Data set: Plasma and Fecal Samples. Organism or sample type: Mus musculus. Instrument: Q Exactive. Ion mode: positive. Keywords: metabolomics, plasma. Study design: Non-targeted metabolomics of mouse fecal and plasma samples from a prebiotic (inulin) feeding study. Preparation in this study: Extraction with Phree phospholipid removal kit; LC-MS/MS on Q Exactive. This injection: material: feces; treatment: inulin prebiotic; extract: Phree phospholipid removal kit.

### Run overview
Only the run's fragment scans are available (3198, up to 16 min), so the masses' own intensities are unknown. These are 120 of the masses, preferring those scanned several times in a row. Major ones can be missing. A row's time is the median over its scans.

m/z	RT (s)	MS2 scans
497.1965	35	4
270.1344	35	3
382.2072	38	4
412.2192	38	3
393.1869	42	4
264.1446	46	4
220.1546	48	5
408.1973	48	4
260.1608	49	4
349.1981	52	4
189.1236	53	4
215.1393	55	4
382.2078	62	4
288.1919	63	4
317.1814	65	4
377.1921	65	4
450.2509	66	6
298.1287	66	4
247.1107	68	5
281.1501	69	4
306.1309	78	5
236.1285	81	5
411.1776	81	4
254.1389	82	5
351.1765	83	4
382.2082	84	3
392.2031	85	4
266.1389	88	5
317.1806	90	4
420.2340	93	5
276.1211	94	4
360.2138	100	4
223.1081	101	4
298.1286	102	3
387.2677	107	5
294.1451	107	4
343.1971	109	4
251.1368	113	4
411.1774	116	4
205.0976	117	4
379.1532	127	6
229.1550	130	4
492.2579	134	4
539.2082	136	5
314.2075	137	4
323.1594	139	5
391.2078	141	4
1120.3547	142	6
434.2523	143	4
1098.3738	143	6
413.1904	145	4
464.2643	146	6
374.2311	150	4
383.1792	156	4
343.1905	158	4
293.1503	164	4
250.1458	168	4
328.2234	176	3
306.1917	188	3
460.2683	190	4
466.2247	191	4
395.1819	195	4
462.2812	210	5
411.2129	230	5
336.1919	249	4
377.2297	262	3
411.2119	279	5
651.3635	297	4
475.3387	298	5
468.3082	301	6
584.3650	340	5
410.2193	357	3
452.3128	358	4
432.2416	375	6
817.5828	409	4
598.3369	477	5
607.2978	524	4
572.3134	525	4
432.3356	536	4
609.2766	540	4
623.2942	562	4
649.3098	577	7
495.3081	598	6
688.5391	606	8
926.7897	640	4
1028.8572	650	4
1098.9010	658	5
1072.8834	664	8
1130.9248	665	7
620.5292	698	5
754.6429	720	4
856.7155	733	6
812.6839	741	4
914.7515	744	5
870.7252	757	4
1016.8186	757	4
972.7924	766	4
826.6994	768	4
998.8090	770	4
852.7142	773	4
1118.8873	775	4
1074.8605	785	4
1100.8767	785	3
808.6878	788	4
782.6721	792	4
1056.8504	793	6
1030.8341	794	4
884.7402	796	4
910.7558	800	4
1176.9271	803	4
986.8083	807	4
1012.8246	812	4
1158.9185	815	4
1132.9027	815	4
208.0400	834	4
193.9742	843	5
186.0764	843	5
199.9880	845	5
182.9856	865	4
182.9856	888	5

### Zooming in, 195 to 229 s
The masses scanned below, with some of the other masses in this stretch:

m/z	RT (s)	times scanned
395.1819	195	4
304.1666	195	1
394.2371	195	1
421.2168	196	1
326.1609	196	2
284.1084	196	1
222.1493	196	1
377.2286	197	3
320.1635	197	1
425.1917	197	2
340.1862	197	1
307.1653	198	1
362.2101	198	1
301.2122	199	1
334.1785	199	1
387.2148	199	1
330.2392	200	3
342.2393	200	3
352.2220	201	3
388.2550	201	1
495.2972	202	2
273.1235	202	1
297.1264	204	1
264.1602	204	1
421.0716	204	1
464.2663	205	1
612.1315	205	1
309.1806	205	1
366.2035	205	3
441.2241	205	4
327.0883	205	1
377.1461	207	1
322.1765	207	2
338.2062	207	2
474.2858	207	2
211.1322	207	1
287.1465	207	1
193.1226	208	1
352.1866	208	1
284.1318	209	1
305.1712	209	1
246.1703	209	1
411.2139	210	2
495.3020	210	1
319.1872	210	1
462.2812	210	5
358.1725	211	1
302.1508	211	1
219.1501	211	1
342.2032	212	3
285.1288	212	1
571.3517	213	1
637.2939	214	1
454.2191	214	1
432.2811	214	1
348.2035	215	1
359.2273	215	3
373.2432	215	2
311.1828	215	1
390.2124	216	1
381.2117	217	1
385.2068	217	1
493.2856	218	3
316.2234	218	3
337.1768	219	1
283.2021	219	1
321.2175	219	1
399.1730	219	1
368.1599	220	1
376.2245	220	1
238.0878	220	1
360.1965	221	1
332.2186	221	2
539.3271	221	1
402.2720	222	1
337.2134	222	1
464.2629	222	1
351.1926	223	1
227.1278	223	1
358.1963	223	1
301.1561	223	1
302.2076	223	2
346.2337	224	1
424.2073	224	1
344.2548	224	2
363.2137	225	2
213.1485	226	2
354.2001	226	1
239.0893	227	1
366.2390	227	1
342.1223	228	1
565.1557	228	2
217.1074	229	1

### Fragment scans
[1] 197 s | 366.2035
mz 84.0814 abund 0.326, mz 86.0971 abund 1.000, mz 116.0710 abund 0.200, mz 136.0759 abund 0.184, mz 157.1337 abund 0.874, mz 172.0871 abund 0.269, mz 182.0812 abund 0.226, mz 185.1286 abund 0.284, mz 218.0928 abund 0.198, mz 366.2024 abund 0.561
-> Ion C18H28N3O5+, likely [M+H]+ of C18H27N3O5; structure open. Estimated probability 0.94. Likely class: Polypeptides.
Peak formulas, by exact mass: m/z 84.0814 C5H10N+ | m/z 86.0971 C5H12N+ | m/z 116.0710 C5H10NO2+ | m/z 136.0759 C8H10NO+ | m/z 157.1337 C8H17N2O+ | m/z 172.0871 C10H10N3+ | m/z 182.0812 C9H12NO3+ | m/z 185.1286 C9H17N2O2+ | m/z 218.0928 C11H12N3O2+ | m/z 366.2024 C18H28N3O5+ precursor
Ranked candidates for C18H27N3O5 [M+H]+: Ile-Ala-Tyr, CCC(C)C(N)C(=O)NC(C)C(=O)NC(Cc1ccc(O)cc1)C(=O)O 0.17 | Ala-Ile-Tyr, CCC(C)C(NC(=O)C(C)N)C(=O)NC(Cc1ccc(O)cc1)C(=O)O 0.10 | Leu-Ala-Tyr, CC(C)CC(N)C(=O)NC(C)C(=O)NC(Cc1ccc(O)cc1)C(=O)O 0.06 | other 0.67

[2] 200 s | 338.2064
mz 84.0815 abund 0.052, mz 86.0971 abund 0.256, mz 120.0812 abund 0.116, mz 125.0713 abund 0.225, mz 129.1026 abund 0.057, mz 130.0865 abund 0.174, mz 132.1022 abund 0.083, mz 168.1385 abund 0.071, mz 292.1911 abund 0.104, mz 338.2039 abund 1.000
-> By mass alone: 132.1022 C6H14NO2+, 130.0865 C6H12NO2+, 129.1026 C6H13N2O+, 125.0713 C6H9N2O+, 120.0812 C8H10N+, 86.0971 C5H12N+, 84.0815 C5H10N+. Formula candidates: C17H28N3O4+, score 0.10.

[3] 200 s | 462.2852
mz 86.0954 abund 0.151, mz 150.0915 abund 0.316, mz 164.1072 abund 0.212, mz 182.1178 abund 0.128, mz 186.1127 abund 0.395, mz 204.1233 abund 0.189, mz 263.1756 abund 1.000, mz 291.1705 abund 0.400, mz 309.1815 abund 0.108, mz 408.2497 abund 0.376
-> By mass alone: 164.1072 C10H14NO+, 150.0915 C9H12NO+.

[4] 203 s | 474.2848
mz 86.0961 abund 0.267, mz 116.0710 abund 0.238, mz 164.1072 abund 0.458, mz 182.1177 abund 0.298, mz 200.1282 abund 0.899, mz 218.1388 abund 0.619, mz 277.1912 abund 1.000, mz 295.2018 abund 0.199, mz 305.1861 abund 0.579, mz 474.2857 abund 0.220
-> By mass alone: 164.1072 C10H14NO+, 116.0710 C5H10NO2+, 86.0961 C5H12N+.

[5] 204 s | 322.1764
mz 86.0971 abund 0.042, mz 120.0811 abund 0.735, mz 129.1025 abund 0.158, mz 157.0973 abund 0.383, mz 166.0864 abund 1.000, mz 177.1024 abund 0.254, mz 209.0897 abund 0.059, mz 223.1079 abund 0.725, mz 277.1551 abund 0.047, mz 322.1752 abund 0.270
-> [M+H]+ of C16H23N3O4; probably Val-Gly-Phe, CC(C)C(N)C(=O)NCC(=O)NC(Cc1ccccc1)C(=O)O or a near isomer. Estimated probability 0.74. Likely class: Polypeptides.
Peak formulas, by exact mass: m/z 86.0971 C5H12N+ | m/z 120.0811 C8H10N+ | m/z 129.1025 C6H13N2O+ | m/z 157.0973 C7H13N2O2+ | m/z 166.0864 C9H12NO2+ | m/z 177.1024 C10H13N2O+ | m/z 223.1079 C11H15N2O3+ (C5H9NO lost) | m/z 277.1551 C15H21N2O3+ (CH3NO lost) | m/z 322.1752 C16H24N3O4+ precursor

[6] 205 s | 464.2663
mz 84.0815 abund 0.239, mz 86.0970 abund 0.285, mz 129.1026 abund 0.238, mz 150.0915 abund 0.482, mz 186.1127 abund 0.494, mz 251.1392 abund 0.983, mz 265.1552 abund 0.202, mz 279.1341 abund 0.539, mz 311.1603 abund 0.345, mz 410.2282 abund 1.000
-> By mass alone: 150.0915 C9H12NO+, 129.1026 C6H13N2O+, 86.0970 C5H12N+, 84.0815 C5H10N+.

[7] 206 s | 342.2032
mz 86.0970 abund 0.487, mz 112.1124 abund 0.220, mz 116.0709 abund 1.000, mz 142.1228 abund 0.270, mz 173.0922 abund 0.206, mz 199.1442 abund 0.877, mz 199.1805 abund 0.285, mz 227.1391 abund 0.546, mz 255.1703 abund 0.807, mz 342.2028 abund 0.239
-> Ion C16H28N3O5+, likely [M+H]+ of C16H27N3O5; structure open. Estimated probability 0.77.
Peak formulas, by exact mass: m/z 86.0970 C5H12N+ | m/z 112.1124 C7H14N+ | m/z 116.0709 C5H10NO2+ | m/z 142.1228 C8H16NO+ | m/z 173.0922 C7H13N2O3+ | m/z 199.1442 C10H19N2O2+ | m/z 199.1805 C11H23N2O+ | m/z 227.1391 C11H19N2O3+ | m/z 255.1703 C13H23N2O3+ (C3H5NO2 lost) | m/z 342.2028 C16H28N3O5+ precursor

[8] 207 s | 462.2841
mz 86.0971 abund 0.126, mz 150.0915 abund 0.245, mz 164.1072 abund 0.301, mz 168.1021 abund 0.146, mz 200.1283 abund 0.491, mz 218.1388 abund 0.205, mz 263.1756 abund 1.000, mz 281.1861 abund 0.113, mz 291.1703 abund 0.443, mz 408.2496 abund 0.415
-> By mass alone: 164.1072 C10H14NO+, 150.0915 C9H12NO+, 86.0971 C5H12N+.

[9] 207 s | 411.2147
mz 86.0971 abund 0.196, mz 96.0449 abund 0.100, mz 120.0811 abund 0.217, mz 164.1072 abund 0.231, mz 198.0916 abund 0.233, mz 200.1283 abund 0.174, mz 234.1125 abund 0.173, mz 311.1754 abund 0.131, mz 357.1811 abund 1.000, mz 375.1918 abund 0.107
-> Ion C20H31N2O7+, likely [M+H]+ of C20H30N2O7; structure open. This scan alone may not settle the call. Estimated probability 0.75.
Peak formulas, by exact mass: m/z 86.0971 C5H12N+ | m/z 96.0449 C5H6NO+ | m/z 120.0811 C8H10N+ | m/z 164.1072 C10H14NO+ | m/z 198.0916 C13H12NO+ | m/z 200.1283 C10H18NO3+ | m/z 234.1125 C13H16NO3+ | m/z 311.1754 C19H23N2O2+ | m/z 357.1811 C20H25N2O4+ (3 H2O lost) | m/z 375.1918 C20H27N2O5+ (2 H2O lost)

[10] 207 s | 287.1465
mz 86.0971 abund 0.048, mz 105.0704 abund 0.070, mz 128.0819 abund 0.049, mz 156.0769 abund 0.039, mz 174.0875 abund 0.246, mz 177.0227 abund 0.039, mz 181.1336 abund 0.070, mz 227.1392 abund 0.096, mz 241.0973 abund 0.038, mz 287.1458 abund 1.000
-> By mass alone: 174.0875 C6H12N3O3+, 156.0769 C6H10N3O2+, 128.0819 C5H10N3O+, 105.0704 C8H9+, 86.0971 C5H12N+.

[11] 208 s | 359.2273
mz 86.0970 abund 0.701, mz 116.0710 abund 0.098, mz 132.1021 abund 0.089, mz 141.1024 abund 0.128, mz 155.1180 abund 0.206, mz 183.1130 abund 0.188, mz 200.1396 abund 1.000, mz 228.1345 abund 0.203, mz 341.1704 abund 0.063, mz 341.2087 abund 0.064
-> By mass alone: 141.1024 C7H13N2O+, 132.1021 C6H14NO2+, 116.0710 C5H10NO2+, 86.0970 C5H12N+.

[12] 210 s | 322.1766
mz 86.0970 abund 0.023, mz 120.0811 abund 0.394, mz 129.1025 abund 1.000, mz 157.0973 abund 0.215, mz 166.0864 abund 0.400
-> Ion C16H24N3O4+, likely [M+H]+ of C16H23N3O4; structure open. Estimated probability 1.00.
Peak formulas, by exact mass: m/z 120.0811 C8H10N+ | m/z 129.1025 C6H13N2O+ | m/z 157.0973 C7H13N2O2+ | m/z 166.0864 C9H12NO2+

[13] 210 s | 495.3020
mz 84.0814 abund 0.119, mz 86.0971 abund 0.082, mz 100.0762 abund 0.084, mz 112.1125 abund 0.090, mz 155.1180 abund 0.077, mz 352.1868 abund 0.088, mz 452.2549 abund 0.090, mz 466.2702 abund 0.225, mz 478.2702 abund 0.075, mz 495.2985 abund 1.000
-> By mass alone: 112.1125 C7H14N+, 100.0762 C5H10NO+, 86.0971 C5H12N+, 84.0814 C5H10N+.

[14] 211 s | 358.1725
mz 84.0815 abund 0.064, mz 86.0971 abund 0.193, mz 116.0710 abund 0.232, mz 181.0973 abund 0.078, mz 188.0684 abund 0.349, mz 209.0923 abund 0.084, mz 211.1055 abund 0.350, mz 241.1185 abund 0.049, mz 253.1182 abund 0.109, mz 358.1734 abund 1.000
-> By mass alone: 116.0710 C5H10NO2+, 86.0971 C5H12N+, 84.0815 C5H10N+.

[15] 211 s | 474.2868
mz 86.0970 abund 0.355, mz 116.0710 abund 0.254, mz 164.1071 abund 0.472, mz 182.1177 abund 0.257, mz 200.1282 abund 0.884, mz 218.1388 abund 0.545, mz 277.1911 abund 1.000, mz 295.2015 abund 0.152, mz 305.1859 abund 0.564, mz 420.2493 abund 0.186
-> By mass alone: 116.0710 C5H10NO2+, 86.0970 C5H12N+.

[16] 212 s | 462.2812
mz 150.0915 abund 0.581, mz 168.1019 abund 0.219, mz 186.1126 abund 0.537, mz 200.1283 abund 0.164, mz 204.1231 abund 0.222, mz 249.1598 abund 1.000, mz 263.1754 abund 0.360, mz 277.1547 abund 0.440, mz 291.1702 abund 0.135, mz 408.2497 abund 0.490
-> Mass differences fit 3 H2O to 408.2497. By mass alone: 150.0915 C9H12NO+.

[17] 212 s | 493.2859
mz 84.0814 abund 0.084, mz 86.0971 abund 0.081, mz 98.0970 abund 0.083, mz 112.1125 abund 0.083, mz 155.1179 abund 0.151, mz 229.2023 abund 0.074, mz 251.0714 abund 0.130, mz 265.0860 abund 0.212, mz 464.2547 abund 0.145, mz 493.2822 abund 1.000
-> By mass alone: 112.1125 C7H14N+, 98.0970 C6H12N+, 86.0971 C5H12N+, 84.0814 C5H10N+.

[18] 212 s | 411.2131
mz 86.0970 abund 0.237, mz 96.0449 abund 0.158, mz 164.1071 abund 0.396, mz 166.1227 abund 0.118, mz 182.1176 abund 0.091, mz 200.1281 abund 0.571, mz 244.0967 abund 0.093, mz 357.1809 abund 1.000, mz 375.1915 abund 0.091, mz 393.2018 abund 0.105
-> Ion C20H31N2O7+, likely [M+H]+ of C20H30N2O7; structure open. Estimated probability 0.96.
Peak formulas, by exact mass: m/z 86.0970 C5H12N+ | m/z 96.0449 C5H6NO+ | m/z 164.1071 C10H14NO+ | m/z 166.1227 C10H16NO+ | m/z 182.1176 C10H16NO2+ | m/z 200.1281 C10H18NO3+ | m/z 357.1809 C20H25N2O4+ (3 H2O lost) | m/z 375.1915 C20H27N2O5+ (2 H2O lost) | m/z 393.2018 C20H29N2O6+ (H2O lost)

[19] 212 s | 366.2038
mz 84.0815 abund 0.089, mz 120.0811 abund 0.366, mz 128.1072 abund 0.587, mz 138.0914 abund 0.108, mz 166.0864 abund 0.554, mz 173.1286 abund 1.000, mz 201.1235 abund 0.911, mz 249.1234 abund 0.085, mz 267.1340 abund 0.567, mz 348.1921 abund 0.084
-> Ion C18H28N3O5+, likely [M+H]+ of C18H27N3O5; structure open. Estimated probability 0.99.
Peak formulas, by exact mass: m/z 84.0815 C5H10N+ | m/z 120.0811 C8H10N+ | m/z 128.1072 C7H14NO+ | m/z 138.0914 C8H12NO+ | m/z 166.0864 C9H12NO2+ | m/z 173.1286 C8H17N2O2+ | m/z 201.1235 C9H17N2O3+ | m/z 249.1234 C13H17N2O3+ | m/z 267.1340 C13H19N2O4+ (C5H9NO lost) | m/z 348.1921 C18H26N3O4+ (H2O lost)
Ranked candidates for C18H27N3O5 [M+H]+: Val-Thr-Phe, CC(C)C(N)C(=O)NC(C(=O)NC(Cc1ccccc1)C(=O)O)C(C)O 0.44 | other 0.56

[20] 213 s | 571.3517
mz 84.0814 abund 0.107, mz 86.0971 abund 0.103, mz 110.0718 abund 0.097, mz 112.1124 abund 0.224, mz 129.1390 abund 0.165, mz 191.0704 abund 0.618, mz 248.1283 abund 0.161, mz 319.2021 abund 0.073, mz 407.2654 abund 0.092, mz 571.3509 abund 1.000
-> By mass alone: 129.1390 C7H17N2+, 112.1124 C7H14N+, 86.0971 C5H12N+, 84.0814 C5H10N+. Formula candidates: C28H51N4O6S+, score 0.12; C31H47N4O6+, score 0.10.

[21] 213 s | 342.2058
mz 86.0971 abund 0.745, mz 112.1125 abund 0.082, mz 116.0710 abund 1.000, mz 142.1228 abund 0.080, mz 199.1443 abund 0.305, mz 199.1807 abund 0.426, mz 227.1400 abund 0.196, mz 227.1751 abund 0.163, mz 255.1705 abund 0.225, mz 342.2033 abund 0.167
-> By mass alone: 142.1228 C8H16NO+, 116.0710 C5H10NO2+, 112.1125 C7H14N+, 86.0971 C5H12N+.

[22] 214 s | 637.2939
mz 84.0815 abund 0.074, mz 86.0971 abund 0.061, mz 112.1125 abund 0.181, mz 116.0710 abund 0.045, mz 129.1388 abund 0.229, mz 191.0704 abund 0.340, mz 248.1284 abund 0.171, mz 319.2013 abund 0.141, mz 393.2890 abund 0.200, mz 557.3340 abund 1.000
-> By mass alone: 129.1388 C7H17N2+, 112.1125 C7H14N+, 86.0971 C5H12N+, 84.0815 C5H10N+.

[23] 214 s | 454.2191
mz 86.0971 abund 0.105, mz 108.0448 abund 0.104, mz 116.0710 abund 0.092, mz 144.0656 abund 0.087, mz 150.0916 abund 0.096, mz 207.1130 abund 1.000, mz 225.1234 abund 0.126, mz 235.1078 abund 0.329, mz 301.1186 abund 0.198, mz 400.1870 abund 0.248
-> Mass differences fit 3 H2O to 400.1870. By mass alone: 150.0916 C9H12NO+, 144.0656 C6H10NO3+, 116.0710 C5H10NO2+, 108.0448 C6H6NO+, 86.0971 C5H12N+. Formula candidates: C21H32N3O8+, score 0.36.

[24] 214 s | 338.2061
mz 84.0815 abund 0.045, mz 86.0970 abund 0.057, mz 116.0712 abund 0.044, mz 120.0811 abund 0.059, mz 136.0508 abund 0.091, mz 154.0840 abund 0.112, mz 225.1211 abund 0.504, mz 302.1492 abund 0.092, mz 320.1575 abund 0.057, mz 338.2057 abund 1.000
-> By mass alone: 120.0811 C8H10N+, 116.0712 C5H10NO2+, 86.0970 C5H12N+, 84.0815 C5H10N+.

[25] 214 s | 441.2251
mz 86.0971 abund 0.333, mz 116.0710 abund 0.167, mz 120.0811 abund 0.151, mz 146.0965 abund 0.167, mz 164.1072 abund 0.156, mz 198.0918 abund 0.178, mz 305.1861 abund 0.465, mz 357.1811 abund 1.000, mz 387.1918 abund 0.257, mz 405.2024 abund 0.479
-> Ion C21H33N2O8+, likely [M+H]+ of C21H32N2O8; structure open. Estimated probability 0.85. Likely class: Carboxylic acids and derivatives.
Peak formulas, by exact mass: m/z 86.0971 C5H12N+ | m/z 116.0710 C5H10NO2+ | m/z 120.0811 C8H10N+ | m/z 146.0965 C10H12N+ | m/z 164.1072 C10H14NO+ | m/z 198.0918 C13H12NO+ | m/z 305.1861 C17H25N2O3+ | m/z 357.1811 C20H25N2O4+ | m/z 387.1918 C21H27N2O5+ (3 H2O lost) | m/z 405.2024 C21H29N2O6+ (2 H2O lost)

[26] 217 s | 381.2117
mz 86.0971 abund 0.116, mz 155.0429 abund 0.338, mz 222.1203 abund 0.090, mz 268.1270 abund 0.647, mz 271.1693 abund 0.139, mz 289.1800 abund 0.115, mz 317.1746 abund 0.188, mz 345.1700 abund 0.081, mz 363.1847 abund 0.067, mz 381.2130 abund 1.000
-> Tentative composition C16H30N4NaO5+. Estimated probability 0.59.
Peak formulas, by exact mass: m/z 86.0971 C5H12N+ | m/z 155.0429 C4H8N2NaO3+ | m/z 268.1270 C10H19N3NaO4+ | m/z 289.1800 C16H23N3O2+• | m/z 381.2130 C16H30N4NaO5+ precursor

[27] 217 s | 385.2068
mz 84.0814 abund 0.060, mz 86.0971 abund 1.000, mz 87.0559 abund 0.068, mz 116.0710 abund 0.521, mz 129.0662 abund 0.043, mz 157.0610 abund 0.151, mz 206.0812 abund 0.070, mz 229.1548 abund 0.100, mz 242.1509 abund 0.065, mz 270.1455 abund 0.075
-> By mass alone: 157.0610 C6H9N2O3+, 116.0710 C5H10NO2+, 87.0559 C3H7N2O+, 86.0971 C5H12N+, 84.0814 C5H10N+.

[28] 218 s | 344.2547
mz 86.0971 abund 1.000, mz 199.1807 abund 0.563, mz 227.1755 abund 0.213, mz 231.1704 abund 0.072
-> Ion C17H34N3O4+, likely [M+H]+ of C17H33N3O4; structure open. Estimated probability 1.00.
Peak formulas, by exact mass: m/z 86.0971 C5H12N+ | m/z 199.1807 C11H23N2O+ | m/z 227.1755 C12H23N2O2+ | m/z 231.1704 C11H23N2O3+
Ranked candidates for C17H33N3O4 [M+H]+: Ile-Ile-Val, CCC(C)C(N)C(=O)NC(C(=O)NC(C(=O)O)C(C)C)C(C)CC 0.18 | Leu-Ile-Val, CCC(C)C(NC(=O)C(N)CC(C)C)C(=O)NC(C(=O)O)C(C)C 0.07 | Ile-Leu-Val, CCC(C)C(N)C(=O)NC(CC(C)C)C(=O)NC(C(=O)O)C(C)C 0.07 | Leu-Leu-Val, CC(C)CC(N)C(=O)NC(CC(C)C)C(=O)NC(C(=O)O)C(C)C 0.05 | other 0.63

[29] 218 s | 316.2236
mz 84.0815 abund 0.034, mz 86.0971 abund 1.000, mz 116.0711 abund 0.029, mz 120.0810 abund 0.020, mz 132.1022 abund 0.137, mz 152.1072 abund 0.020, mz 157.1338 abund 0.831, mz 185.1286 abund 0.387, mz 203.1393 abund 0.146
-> Ion C15H30N3O4+, likely [M+H]+ of C15H29N3O4; structure open. Estimated probability 0.98.
Peak formulas, by exact mass: m/z 86.0971 C5H12N+ | m/z 132.1022 C6H14NO2+ | m/z 157.1338 C8H17N2O+ | m/z 185.1286 C9H17N2O2+ | m/z 203.1393 C9H19N2O3+
Ranked candidates for C15H29N3O4 [M+H]+: Ala-Ile-Ile, CCC(C)C(NC(=O)C(NC(=O)C(C)N)C(C)CC)C(=O)O 0.08 | Ala-Ile-Leu, CCC(C)C(NC(=O)C(C)N)C(=O)NC(CC(C)C)C(=O)O 0.06 | Ala-Leu-Ile, CCC(C)C(NC(=O)C(CC(C)C)NC(=O)C(C)N)C(=O)O 0.05 | Ala-Leu-Leu, CC(C)CC(NC(=O)C(CC(C)C)NC(=O)C(C)N)C(=O)O 0.03 | other 0.78

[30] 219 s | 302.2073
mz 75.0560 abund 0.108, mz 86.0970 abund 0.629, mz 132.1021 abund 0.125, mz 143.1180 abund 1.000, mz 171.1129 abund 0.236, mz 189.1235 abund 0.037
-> Ion C14H28N3O4+, likely [M+H]+ of C14H27N3O4; structure open. Estimated probability 0.99.
Peak formulas, by exact mass: m/z 75.0560 C2H7N2O+ | m/z 86.0970 C5H12N+ | m/z 132.1021 C6H14NO2+ | m/z 143.1180 C7H15N2O+ | m/z 171.1129 C8H15N2O2+
Ranked candidates for C14H27N3O4 [M+H]+: Gly-Ile-Ile, CCC(C)C(NC(=O)C(NC(=O)CN)C(C)CC)C(=O)O 0.17 | Gly-Leu-Ile, CCC(C)C(NC(=O)C(CC(C)C)NC(=O)CN)C(=O)O 0.05 | Gly-Ile-Leu, CCC(C)C(NC(=O)CN)C(=O)NC(CC(C)C)C(=O)O 0.04 | other 0.74

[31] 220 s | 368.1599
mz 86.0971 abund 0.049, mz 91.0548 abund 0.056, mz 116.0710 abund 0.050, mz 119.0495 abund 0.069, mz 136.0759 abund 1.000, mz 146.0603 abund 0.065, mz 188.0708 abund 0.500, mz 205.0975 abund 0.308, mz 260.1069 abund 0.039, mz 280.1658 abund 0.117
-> [M+H]+ of C20H21N3O4; probably YW dipeptide, NC(Cc1ccc(O)cc1)C(=O)NC(Cc1c[nH]c2ccccc12)C(=O)O or a near isomer. Estimated probability 0.74.
Peak formulas, by exact mass: m/z 86.0971 C5H12N+ | m/z 91.0548 C7H7+ | m/z 116.0710 C5H10NO2+ | m/z 119.0495 C8H7O+ | m/z 136.0759 C8H10NO+ | m/z 146.0603 C9H8NO+ | m/z 188.0708 C11H10NO2+ | m/z 205.0975 C11H13N2O2+

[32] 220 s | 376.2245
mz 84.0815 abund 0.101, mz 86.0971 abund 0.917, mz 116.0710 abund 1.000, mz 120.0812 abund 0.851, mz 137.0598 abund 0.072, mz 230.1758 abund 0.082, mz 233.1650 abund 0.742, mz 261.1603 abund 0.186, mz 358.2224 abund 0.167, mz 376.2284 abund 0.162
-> [M+H]+ of C20H29N3O4; a weak lead is Leu-Phe-Pro, CC(C)CC(N)C(=O)NC(Cc1ccccc1)C(=O)N1CCCC1C(=O)O or something close to it. Estimated probability 0.52.
Peak formulas, by exact mass: m/z 84.0815 C5H10N+ | m/z 86.0971 C5H12N+ | m/z 116.0710 C5H10NO2+ | m/z 120.0812 C8H10N+ | m/z 137.0598 C8H9O2+ | m/z 230.1758 C12H24NO3+ | m/z 233.1650 C14H21N2O+ | m/z 261.1603 C15H21N2O2+ | m/z 376.2284 C20H30N3O4+ precursor
Ranked candidates for C20H29N3O4 [M+H]+: Leu-Phe-Pro, CC(C)CC(N)C(=O)NC(Cc1ccccc1)C(=O)N1CCCC1C(=O)O 0.25 | Ile-Phe-Pro, CCC(C)C(N)C(=O)NC(Cc1ccccc1)C(=O)N1CCCC1C(=O)O 0.09 | Phe-Leu-Pro, CC(C)CC(NC(=O)C(N)Cc1ccccc1)C(=O)N1CCCC1C(=O)O 0.04 | Phe-Ile-Pro, CCC(C)C(NC(=O)C(N)Cc1ccccc1)C(=O)N1CCCC1C(=O)O 0.04 | other 0.58

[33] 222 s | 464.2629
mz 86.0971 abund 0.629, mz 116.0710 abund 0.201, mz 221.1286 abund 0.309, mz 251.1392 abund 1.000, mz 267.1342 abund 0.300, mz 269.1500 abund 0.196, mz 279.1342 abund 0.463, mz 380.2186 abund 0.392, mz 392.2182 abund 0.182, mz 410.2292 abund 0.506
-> By mass alone: 116.0710 C5H10NO2+, 86.0971 C5H12N+.

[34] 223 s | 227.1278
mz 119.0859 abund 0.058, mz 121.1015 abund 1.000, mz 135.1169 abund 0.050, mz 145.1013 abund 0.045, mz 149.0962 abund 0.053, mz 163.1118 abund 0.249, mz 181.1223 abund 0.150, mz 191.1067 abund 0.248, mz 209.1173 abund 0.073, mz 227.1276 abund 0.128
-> Ion C12H19O4+, likely [M+H]+ of C12H18O4; structure open. Estimated probability 0.72.
Peak formulas, by exact mass: m/z 119.0859 C9H11+ | m/z 121.1015 C9H13+ | m/z 135.1169 C10H15+ (C2H4O4 lost) | m/z 145.1013 C11H13+ | m/z 149.0962 C10H13O+ (C2H6O3 lost) | m/z 163.1118 C11H15O+ (CH2O2 + H2O lost) | m/z 181.1223 C11H17O2+ (CH2O2 lost) | m/z 191.1067 C12H15O2+ (2 H2O lost) | m/z 209.1173 C12H17O3+ (H2O lost) | m/z 227.1276 C12H19O4+ precursor
Ranked candidates for C12H18O4 [M+H]+: 12-hydroxyjasmonic acid, O=C(O)CC1CCC(=O)C1CC=CCCO 0.15 | 5-[4-(5-oxooxolan-2-yl)butyl]oxolan-2-one, O=C1CCC(CCCCC2CCC(=O)O2)O1 0.14 | other 0.71

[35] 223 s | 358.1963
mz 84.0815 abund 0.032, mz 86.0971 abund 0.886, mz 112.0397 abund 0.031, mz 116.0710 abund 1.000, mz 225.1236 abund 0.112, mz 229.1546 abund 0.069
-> Ion C16H28N3O6+, likely [M+H]+ of C16H27N3O6; structure open. Estimated probability 0.96.
Peak formulas, by exact mass: m/z 86.0971 C5H12N+ | m/z 116.0710 C5H10NO2+ | m/z 225.1236 C11H17N2O3+ | m/z 229.1546 C11H21N2O3+
Ranked candidates for C16H27N3O6 [M+H]+: CCC(C)C(NC(=O)C(CO)NC(C)=O)C(=O)N1CCCC1C(=O)O (in silico) 0.12 | other 0.88

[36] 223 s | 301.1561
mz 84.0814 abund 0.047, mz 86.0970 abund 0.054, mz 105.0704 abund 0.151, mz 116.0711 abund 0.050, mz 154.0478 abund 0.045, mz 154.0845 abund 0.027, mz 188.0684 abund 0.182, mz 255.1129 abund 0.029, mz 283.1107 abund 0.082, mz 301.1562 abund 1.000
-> Tentative composition C17H21N2O3+. This scan alone may not settle the call. Estimated probability 0.72.
Peak formulas, by exact mass: m/z 84.0814 C5H10N+ | m/z 86.0970 C5H12N+ | m/z 105.0704 C8H9+ | m/z 116.0711 C5H10NO2+ | m/z 255.1129 C15H15N2O2+ (C2H6O lost) | m/z 301.1562 C17H21N2O3+ precursor

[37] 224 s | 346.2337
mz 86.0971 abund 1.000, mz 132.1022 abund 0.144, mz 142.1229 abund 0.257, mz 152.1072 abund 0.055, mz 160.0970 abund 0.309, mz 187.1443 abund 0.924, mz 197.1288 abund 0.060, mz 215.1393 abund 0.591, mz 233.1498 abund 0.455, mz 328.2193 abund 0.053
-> Ion C16H32N3O5+, likely [M+H]+ of C16H31N3O5; structure open. Estimated probability 0.95.
Peak formulas, by exact mass: m/z 86.0971 C5H12N+ | m/z 132.1022 C6H14NO2+ | m/z 142.1229 C8H16NO+ | m/z 152.1072 C9H14NO+ | m/z 160.0970 C7H14NO3+ | m/z 187.1443 C9H19N2O2+ | m/z 197.1288 C10H17N2O2+ | m/z 215.1393 C10H19N2O3+ | m/z 233.1498 C10H21N2O4+
Ranked candidates for C16H31N3O5 [M+H]+: Thr-Ile-Ile, CCC(C)C(NC(=O)C(NC(=O)C(N)C(C)O)C(C)CC)C(=O)O 0.13 | Thr-Ile-Leu, CCC(C)C(NC(=O)C(N)C(C)O)C(=O)NC(CC(C)C)C(=O)O 0.07 | Thr-Leu-Ile, CCC(C)C(NC(=O)C(CC(C)C)NC(=O)C(N)C(C)O)C(=O)O 0.05 | other 0.75

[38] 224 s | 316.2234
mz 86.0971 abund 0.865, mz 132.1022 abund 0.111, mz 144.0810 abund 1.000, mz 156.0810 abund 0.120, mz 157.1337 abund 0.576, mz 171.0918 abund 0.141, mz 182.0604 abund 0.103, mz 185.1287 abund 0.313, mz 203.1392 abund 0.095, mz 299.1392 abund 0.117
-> Ion C15H30N3O4+, likely [M+H]+ of C15H29N3O4; structure open. Estimated probability 0.92.
Peak formulas, by exact mass: m/z 86.0971 C5H12N+ | m/z 132.1022 C6H14NO2+ | m/z 144.0810 C10H10N+ | m/z 156.0810 C11H10N+ | m/z 157.1337 C8H17N2O+ | m/z 171.0918 C11H11N2+ | m/z 185.1287 C9H17N2O2+ | m/z 203.1392 C9H19N2O3+

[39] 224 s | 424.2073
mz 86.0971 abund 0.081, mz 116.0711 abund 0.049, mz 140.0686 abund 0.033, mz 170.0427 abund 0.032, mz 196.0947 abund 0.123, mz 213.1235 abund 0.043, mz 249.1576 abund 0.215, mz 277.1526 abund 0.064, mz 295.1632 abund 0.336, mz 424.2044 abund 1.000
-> By mass alone: 116.0711 C5H10NO2+, 86.0971 C5H12N+.

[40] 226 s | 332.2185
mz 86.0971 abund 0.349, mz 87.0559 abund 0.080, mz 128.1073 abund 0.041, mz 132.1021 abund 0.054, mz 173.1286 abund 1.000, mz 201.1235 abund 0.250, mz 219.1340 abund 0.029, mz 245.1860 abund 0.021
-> Ion C15H30N3O5+, likely [M+H]+ of C15H29N3O5; structure open. Estimated probability 1.00. Likely class: Carboxylic acids and derivatives.
Peak formulas, by exact mass: m/z 86.0971 C5H12N+ | m/z 87.0559 C3H7N2O+ | m/z 128.1073 C7H14NO+ | m/z 132.1021 C6H14NO2+ | m/z 173.1286 C8H17N2O2+ | m/z 201.1235 C9H17N2O3+
Ranked candidates for C15H29N3O5 [M+H]+: Ser-Ile-Ile, CCC(C)C(NC(=O)C(NC(=O)C(N)CO)C(C)CC)C(=O)O 0.16 | Ser-Ile-Leu, CCC(C)C(NC(=O)C(N)CO)C(=O)NC(CC(C)C)C(=O)O 0.10 | Ser-Leu-Leu, CC(C)CC(NC(=O)C(CC(C)C)NC(=O)C(N)CO)C(=O)O 0.04 | Ser-Leu-Ile, CCC(C)C(NC(=O)C(CC(C)C)NC(=O)C(N)CO)C(=O)O 0.04 | other 0.66

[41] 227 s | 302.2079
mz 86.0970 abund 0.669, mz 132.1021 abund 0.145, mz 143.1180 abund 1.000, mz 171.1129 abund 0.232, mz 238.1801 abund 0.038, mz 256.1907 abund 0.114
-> Ion C14H28N3O4+, likely [M+H]+ of C14H27N3O4; structure open. Estimated probability 0.98.
Peak formulas, by exact mass: m/z 86.0970 C5H12N+ | m/z 132.1021 C6H14NO2+ | m/z 143.1180 C7H15N2O+ | m/z 171.1129 C8H15N2O2+
Ranked candidates for C14H27N3O4 [M+H]+: Gly-Ile-Ile, CCC(C)C(NC(=O)C(NC(=O)CN)C(C)CC)C(=O)O 0.17 | Gly-Leu-Ile, CCC(C)C(NC(=O)C(CC(C)C)NC(=O)CN)C(=O)O 0.05 | Gly-Ile-Leu, CCC(C)C(NC(=O)CN)C(=O)NC(CC(C)C)C(=O)O 0.04 | other 0.74

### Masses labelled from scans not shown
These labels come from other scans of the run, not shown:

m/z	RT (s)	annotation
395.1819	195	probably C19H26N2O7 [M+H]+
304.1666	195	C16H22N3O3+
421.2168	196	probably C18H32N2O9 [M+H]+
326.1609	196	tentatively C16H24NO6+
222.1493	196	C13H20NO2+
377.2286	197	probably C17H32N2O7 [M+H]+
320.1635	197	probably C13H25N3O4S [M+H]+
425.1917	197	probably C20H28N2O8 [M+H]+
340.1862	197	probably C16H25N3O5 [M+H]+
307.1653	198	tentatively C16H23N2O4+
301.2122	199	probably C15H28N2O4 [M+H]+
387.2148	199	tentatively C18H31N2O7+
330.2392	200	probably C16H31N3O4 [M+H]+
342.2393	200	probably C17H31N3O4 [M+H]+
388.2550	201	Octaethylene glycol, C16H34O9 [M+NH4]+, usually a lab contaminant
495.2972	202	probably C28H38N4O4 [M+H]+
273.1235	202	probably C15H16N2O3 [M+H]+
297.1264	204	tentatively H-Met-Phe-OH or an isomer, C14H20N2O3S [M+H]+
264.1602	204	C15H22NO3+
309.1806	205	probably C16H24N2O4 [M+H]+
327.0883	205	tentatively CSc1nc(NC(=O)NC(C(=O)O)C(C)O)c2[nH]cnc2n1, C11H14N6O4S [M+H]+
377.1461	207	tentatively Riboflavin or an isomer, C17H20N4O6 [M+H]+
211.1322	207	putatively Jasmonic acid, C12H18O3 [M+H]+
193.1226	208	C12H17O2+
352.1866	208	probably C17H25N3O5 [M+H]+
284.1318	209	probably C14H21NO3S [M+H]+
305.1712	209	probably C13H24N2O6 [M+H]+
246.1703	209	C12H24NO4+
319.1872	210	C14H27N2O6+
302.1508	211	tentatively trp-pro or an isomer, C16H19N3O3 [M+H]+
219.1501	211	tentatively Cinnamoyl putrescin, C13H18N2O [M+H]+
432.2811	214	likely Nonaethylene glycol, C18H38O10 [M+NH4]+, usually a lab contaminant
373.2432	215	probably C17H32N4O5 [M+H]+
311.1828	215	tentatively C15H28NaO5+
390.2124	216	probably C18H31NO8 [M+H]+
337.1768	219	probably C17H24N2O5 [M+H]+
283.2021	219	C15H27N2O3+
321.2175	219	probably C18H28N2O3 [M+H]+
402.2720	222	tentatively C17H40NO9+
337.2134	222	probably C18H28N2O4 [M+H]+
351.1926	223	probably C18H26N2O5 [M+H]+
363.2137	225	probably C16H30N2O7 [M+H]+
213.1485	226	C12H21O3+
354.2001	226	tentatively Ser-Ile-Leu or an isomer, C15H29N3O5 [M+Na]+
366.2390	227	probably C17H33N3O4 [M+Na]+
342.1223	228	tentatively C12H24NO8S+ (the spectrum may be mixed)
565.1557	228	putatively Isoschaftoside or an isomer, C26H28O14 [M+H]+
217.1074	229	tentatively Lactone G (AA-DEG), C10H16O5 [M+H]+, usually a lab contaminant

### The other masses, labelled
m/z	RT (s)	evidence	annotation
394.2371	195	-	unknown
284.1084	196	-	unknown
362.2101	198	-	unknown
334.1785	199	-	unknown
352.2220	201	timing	probably [M+Na]+ of the molecule that gives 330.2392 (C16H31N3O4)
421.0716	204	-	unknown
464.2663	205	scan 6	unknown
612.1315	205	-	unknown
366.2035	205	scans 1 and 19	probably C18H27N3O5 [M+H]+
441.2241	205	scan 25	probably C21H32N2O8 [M+H]+
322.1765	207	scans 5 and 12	likely Val-Gly-Phe or an isomer, C16H23N3O4 [M+H]+
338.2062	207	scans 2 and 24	unknown
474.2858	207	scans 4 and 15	unknown
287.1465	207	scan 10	unknown
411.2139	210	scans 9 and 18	probably C20H30N2O7 [M+H]+
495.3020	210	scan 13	unknown
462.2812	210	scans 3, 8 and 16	unknown
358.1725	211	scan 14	unknown
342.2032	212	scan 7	probably C16H27N3O5 [M+H]+
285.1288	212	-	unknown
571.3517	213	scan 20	unknown
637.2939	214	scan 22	unknown
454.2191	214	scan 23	unknown
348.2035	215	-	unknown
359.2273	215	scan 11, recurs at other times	unknown (perhaps background, or a peak's tail)
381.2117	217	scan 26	tentatively C16H30N4NaO5+
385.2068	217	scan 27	unknown
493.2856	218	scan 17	unknown
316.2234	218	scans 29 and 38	probably C15H29N3O4 [M+H]+
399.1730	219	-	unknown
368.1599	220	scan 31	likely YW dipeptide or an isomer, C20H21N3O4 [M+H]+
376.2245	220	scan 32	tentatively Leu-Phe-Pro or an isomer, C20H29N3O4 [M+H]+
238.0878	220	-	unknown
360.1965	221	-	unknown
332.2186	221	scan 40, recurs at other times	probably C15H29N3O5 [M+H]+ (perhaps background, or a peak's tail)
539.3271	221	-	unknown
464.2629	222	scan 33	unknown
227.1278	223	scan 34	probably C12H18O4 [M+H]+
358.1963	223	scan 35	probably C16H27N3O6 [M+H]+
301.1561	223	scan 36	tentatively C17H21N2O3+
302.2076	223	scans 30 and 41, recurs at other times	probably C14H27N3O4 [M+H]+ (perhaps background, or a peak's tail)
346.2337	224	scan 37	probably C16H31N3O5 [M+H]+
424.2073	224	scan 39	unknown
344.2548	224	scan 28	probably C17H33N3O4 [M+H]+
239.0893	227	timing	probably [M+Na]+ of the molecule that gives 217.1074 (tentatively Lactone G (AA-DEG)), usually a lab contaminant

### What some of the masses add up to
- At 200 s, 2 masses probably come from one molecule, C16H31N3O4: 330.2392 [M+H]+ and 352.2220 [M+Na]+.
- At 229 s, 2 masses probably come from one molecule, tentatively Lactone G (AA-DEG) (C10H16O5), usually a lab contaminant: 217.1074 [M+H]+ and 239.0893 [M+Na]+.